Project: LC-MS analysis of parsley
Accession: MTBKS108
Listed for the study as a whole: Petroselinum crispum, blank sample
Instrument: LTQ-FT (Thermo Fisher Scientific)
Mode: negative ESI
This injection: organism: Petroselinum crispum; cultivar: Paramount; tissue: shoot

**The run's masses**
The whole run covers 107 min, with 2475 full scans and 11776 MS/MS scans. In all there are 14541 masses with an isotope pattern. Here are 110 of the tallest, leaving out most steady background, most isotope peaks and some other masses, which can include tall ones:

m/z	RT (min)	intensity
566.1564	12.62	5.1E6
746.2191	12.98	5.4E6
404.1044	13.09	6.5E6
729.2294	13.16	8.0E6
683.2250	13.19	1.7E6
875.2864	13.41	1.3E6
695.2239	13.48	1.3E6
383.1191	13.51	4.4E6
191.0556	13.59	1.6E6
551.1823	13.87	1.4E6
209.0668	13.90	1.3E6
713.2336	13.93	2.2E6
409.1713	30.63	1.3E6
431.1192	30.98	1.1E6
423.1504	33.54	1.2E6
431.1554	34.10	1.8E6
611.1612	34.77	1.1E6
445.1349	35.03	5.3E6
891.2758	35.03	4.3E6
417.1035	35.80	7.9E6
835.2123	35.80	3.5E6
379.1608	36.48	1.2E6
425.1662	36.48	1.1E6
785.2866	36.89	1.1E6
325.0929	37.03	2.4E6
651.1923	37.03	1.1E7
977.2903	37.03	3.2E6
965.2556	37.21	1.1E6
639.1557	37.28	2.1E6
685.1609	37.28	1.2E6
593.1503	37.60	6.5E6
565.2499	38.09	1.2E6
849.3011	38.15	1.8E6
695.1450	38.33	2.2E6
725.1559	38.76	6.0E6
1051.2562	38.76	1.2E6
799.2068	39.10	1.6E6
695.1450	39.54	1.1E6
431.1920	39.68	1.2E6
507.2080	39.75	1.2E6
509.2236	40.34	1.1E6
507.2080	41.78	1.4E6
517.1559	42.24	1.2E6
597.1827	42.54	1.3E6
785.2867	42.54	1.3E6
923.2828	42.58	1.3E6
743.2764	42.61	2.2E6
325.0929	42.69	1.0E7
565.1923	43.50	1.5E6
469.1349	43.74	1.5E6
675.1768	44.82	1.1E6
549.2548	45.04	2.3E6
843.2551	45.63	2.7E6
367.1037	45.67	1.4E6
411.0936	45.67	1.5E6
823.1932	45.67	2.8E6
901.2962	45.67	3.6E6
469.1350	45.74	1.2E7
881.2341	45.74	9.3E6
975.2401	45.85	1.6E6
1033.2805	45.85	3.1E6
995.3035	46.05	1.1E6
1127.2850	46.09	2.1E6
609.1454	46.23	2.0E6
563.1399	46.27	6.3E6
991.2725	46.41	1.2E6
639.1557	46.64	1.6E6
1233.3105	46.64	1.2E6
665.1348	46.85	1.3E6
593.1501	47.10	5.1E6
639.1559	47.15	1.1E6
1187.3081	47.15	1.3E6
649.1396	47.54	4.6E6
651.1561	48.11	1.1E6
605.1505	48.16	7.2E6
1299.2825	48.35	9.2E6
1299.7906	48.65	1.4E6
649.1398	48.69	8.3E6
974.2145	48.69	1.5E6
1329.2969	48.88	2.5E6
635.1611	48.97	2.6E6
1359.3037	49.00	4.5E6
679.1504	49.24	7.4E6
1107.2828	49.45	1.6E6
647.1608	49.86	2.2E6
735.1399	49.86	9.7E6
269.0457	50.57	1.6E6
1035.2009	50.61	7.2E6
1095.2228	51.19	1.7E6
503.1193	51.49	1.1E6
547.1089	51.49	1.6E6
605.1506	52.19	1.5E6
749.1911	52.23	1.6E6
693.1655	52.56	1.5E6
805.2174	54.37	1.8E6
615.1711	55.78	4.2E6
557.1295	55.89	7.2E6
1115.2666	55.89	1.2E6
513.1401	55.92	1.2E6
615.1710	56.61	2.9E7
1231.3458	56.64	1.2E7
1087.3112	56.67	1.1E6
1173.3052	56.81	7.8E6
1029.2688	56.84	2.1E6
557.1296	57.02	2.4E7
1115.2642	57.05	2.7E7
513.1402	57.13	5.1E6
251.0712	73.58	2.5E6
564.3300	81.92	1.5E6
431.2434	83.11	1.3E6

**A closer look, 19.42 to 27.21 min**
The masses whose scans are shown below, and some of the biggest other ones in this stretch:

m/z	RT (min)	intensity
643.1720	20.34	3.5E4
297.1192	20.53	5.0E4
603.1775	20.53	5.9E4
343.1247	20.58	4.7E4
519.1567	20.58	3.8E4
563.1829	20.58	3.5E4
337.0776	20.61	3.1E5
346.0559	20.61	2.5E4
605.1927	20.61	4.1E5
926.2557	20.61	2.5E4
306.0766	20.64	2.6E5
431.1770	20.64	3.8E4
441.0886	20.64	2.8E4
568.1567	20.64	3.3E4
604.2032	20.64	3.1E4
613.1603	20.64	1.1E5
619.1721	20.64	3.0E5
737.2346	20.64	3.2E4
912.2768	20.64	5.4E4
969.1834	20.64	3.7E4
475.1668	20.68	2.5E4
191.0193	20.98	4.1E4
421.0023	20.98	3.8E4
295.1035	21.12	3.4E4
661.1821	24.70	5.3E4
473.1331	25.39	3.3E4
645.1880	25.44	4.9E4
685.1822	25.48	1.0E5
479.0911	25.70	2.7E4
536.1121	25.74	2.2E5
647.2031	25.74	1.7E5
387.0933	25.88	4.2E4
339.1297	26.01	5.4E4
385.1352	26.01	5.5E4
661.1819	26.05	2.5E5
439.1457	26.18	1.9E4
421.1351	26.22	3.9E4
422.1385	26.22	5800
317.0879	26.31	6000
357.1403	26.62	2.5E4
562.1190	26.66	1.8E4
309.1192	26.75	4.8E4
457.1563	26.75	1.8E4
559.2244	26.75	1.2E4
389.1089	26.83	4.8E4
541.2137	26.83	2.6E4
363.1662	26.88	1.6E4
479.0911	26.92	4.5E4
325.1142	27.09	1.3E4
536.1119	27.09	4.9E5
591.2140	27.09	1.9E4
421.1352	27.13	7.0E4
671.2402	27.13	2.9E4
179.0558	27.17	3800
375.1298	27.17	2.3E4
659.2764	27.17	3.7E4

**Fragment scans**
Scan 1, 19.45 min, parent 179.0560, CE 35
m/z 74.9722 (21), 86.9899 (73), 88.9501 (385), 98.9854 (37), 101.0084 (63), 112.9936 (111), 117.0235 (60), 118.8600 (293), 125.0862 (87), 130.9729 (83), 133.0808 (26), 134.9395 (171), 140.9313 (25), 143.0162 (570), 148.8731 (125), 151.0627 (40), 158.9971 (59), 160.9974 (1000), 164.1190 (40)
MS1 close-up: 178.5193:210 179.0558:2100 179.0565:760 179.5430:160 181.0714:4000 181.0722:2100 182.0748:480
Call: Ion formula probably C6H11O6-. This scan alone may not settle the call. Much of the strong signal is not assigned to this ion.

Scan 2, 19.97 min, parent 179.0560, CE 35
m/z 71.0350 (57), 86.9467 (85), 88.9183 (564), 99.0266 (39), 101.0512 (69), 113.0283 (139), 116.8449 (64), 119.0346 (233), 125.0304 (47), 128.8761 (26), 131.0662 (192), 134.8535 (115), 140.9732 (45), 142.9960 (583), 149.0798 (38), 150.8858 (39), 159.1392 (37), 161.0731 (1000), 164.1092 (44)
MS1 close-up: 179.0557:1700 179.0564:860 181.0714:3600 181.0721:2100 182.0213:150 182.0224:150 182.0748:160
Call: Ion formula probably C6H11O6-. Much of the strong signal is not assigned to this ion.

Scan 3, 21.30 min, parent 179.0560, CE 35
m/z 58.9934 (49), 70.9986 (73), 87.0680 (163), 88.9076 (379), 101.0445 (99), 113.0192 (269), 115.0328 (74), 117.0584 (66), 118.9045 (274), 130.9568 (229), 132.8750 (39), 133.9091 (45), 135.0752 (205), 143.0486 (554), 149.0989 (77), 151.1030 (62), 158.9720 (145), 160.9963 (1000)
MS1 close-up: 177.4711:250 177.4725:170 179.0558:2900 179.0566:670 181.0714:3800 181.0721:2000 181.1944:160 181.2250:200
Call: Ion formula probably C6H11O6-. This scan alone may not settle the call. Much of the strong signal is not assigned to this ion.

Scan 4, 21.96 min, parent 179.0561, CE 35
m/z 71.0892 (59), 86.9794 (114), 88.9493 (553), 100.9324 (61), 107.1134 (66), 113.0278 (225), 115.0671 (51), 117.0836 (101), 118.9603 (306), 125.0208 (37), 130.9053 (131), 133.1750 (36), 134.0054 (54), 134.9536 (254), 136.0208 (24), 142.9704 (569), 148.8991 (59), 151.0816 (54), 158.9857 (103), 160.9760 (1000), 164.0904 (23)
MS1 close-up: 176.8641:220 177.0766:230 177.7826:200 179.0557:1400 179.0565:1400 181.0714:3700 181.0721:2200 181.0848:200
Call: Ion formula probably C6H11O6-. Much of the strong signal is not assigned to this ion.

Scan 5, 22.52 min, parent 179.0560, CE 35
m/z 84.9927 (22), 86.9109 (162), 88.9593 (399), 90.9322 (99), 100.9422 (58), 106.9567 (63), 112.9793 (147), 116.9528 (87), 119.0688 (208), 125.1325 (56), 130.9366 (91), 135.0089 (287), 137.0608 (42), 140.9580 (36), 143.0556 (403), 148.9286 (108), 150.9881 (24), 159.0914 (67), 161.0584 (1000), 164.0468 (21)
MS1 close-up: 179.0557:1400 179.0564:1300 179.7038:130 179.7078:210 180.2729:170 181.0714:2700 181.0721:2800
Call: Ion formula probably C6H11O6-. Much of the strong signal is not assigned to this ion. The spectrum may be mixed.

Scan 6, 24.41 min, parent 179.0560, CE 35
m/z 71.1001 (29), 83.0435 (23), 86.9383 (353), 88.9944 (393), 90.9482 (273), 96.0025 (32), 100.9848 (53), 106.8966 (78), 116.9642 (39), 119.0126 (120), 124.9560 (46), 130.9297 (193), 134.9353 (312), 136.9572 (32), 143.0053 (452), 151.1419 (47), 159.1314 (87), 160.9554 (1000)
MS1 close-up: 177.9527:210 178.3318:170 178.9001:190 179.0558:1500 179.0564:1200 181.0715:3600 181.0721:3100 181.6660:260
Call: Ion formula probably C6H11O6-. Much of the strong signal is not assigned to this ion. The spectrum may be mixed.

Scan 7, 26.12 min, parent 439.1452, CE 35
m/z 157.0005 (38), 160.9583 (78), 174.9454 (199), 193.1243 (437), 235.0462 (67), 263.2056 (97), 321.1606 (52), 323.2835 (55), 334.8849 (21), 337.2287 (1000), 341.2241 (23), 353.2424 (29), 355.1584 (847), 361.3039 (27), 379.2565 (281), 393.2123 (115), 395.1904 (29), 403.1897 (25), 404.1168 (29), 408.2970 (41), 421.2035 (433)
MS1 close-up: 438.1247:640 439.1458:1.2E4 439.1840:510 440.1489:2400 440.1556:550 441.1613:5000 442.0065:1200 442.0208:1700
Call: Ion formula probably C17H27O13-. This scan alone may not settle the call. Much of the strong signal is not assigned to this ion.

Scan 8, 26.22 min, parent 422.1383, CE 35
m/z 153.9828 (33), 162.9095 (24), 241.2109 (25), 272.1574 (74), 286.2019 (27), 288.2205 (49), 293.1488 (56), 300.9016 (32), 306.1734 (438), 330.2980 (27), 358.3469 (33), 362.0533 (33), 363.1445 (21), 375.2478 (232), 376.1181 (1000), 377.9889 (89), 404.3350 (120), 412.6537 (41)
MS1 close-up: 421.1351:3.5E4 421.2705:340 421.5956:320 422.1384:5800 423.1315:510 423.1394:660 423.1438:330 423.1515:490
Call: The ion is C17H25O12-. What was isolated is the M+1 isotope of that ion.

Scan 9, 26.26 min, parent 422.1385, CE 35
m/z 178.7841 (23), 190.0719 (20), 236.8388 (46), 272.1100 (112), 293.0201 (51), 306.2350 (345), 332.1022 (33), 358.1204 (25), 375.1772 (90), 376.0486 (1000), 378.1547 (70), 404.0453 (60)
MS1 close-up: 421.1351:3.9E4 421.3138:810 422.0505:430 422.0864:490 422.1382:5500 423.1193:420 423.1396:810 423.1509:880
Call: The ion is C17H25O12-. What was isolated is the M+1 isotope of that ion.

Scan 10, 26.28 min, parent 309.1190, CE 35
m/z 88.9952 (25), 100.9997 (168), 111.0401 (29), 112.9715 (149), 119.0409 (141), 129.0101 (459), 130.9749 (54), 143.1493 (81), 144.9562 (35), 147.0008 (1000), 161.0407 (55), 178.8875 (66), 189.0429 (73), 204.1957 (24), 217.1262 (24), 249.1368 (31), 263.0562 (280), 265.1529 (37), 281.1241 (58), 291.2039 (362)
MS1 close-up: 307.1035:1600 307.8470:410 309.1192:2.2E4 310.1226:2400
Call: Ion formula probably C12H21O9-. This scan alone may not settle the call. Much of the strong signal is not assigned to this ion.

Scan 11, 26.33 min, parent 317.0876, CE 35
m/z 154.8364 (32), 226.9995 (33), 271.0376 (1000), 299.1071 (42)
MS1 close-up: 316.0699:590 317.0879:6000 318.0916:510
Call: Ion formula probably C13H17O9-. Much of the strong signal is not assigned to this ion.

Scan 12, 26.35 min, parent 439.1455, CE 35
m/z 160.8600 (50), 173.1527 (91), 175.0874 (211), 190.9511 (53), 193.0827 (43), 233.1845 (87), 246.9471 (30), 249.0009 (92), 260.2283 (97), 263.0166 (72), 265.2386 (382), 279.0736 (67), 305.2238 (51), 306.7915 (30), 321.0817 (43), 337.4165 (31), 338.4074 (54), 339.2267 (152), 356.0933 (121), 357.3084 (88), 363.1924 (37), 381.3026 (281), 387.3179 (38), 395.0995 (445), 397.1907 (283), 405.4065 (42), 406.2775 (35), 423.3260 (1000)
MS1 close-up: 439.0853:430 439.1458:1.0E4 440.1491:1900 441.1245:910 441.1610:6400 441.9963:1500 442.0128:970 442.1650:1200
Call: Ion formula probably C17H27O13-. This scan alone may not settle the call. Much of the strong signal is not assigned to this ion.

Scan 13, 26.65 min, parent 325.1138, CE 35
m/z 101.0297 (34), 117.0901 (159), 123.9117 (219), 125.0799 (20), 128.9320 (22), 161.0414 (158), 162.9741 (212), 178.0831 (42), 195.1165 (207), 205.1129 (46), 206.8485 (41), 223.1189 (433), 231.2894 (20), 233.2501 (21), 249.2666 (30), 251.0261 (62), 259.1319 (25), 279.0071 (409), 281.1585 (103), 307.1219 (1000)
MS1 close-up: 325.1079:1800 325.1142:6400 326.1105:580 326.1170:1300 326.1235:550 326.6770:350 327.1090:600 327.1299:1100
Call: Ion formula probably C12H21O10-. Much of the strong signal is not assigned to this ion.

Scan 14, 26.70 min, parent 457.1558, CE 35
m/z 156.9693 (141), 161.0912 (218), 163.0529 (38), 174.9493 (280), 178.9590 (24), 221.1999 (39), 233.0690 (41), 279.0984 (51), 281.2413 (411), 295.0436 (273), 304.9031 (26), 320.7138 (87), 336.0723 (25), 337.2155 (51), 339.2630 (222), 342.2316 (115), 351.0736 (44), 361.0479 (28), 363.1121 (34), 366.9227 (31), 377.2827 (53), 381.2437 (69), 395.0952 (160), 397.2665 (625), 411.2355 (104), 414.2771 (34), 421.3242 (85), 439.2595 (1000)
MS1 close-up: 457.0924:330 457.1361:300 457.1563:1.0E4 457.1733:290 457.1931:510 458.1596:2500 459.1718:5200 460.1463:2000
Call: Ion formula probably C17H29O14-. This scan alone may not settle the call. Much of the strong signal is not assigned to this ion.

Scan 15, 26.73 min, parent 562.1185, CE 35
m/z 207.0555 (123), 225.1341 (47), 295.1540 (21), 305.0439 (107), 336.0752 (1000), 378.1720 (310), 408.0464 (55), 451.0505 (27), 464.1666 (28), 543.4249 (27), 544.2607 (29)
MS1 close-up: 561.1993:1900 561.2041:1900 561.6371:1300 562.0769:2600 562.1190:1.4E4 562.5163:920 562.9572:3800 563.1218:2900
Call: Candidate ion formulas, none certain: C17H28N3O16S- 0.47. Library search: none.

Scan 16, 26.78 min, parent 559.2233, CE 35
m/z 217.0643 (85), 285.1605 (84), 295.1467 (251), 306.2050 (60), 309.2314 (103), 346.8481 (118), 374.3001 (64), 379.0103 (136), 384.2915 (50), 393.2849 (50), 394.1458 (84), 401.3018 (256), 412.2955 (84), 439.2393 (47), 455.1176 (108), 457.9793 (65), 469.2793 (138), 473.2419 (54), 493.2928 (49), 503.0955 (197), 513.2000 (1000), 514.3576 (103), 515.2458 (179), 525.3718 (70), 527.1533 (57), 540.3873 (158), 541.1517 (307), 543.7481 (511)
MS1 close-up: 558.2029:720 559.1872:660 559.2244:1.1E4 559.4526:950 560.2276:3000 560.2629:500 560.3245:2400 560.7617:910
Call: Ion formula probably C22H39O16-. Another ion of the same compound would help confirm this. Much of the strong signal is not assigned to this ion.

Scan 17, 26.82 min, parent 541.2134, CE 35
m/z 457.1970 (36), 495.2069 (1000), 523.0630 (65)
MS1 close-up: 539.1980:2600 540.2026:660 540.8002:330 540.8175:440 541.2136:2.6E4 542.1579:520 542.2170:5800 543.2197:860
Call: Ion formula probably C22H37O15-.
Assigned peaks: 495.2069 C21H35O13- (CH2O2 lost)

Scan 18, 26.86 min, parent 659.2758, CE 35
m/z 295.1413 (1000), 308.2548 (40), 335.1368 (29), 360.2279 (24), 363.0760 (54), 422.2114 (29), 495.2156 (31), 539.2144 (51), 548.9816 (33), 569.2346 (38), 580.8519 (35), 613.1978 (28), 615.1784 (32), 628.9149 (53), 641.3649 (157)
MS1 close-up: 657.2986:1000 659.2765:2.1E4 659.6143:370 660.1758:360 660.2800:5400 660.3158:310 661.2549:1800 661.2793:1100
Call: Candidate ion formulas, none certain: C40H39N2O7- 0.16. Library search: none.

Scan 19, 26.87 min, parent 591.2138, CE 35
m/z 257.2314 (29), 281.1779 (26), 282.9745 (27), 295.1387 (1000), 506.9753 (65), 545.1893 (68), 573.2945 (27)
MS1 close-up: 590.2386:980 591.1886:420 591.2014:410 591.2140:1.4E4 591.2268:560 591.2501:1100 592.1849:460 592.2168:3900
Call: Candidate ion formulas, none certain: C24H39N4O9S2- 0.16. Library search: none.

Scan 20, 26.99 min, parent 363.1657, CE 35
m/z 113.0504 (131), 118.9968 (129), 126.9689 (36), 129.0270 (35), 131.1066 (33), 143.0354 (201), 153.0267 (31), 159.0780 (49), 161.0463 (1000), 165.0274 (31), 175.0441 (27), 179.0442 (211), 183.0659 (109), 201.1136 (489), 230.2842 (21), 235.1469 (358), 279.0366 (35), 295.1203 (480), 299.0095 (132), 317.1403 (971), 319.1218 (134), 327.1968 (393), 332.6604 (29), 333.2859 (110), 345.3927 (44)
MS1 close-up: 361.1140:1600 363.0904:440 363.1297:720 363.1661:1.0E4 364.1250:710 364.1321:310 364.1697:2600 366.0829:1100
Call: Ion formula probably C16H27O9-. Much of the strong signal is not assigned to this ion.

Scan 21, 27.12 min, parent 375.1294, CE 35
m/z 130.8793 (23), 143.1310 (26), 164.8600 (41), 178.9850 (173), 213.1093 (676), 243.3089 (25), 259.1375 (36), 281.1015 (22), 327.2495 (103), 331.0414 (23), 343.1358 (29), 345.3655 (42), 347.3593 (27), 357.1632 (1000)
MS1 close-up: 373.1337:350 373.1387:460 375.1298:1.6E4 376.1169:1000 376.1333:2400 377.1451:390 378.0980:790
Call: Ion formula probably C16H23O10-. Much of the strong signal is not assigned to this ion.

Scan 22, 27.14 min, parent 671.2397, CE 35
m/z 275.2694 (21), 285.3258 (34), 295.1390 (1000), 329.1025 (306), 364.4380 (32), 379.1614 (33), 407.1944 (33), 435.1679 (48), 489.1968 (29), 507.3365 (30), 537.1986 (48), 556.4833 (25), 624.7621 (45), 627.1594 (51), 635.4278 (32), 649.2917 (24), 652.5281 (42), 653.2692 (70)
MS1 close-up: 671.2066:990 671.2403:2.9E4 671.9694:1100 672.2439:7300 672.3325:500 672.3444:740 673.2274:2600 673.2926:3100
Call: Candidate ion formulas, none certain: C40H35N2O8- 0.33. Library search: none.

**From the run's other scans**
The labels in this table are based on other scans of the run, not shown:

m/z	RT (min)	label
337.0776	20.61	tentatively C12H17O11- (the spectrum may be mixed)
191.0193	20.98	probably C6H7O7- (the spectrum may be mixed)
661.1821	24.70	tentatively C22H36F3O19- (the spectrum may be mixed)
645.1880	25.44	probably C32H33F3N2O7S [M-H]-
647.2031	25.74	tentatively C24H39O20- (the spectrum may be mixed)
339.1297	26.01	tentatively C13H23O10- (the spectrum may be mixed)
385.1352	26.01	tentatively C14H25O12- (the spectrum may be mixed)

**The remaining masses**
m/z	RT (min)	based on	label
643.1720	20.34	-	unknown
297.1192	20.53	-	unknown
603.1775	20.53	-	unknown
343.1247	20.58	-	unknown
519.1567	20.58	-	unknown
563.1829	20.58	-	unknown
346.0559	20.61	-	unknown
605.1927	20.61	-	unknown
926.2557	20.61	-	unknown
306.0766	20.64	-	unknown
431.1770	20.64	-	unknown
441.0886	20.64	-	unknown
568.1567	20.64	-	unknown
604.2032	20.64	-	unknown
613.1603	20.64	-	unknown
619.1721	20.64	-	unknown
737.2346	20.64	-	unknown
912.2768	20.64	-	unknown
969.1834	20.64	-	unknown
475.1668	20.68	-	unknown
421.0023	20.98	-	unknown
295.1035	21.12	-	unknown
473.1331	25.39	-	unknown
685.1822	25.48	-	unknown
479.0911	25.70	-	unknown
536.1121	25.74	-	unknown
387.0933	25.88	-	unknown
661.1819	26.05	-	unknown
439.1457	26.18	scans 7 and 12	tentatively C17H27O13- (the spectrum may be mixed)
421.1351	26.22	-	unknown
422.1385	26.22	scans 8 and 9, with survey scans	probably an isotope peak of 421.1351
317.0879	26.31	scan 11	tentatively C13H17O9- (the spectrum may be mixed)
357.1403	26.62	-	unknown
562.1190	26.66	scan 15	unknown
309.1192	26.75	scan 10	tentatively C12H21O9- (the spectrum may be mixed)
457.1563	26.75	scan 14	tentatively C17H29O14- (the spectrum may be mixed)
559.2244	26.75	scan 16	tentatively C22H39O16- (the spectrum may be mixed)
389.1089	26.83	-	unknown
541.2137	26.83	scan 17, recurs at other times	tentatively C22H37O15- (perhaps background, or a peak's tail)
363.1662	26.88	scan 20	tentatively C16H27O9- (the spectrum may be mixed)
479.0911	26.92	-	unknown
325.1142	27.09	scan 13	tentatively C12H21O10- (the spectrum may be mixed)
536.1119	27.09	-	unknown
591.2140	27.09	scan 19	unknown
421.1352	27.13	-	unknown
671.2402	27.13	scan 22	unknown
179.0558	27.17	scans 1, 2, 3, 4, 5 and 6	tentatively C6H11O6- (the spectrum may be mixed)
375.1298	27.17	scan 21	tentatively C16H23O10- (the spectrum may be mixed)
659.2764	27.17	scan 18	unknown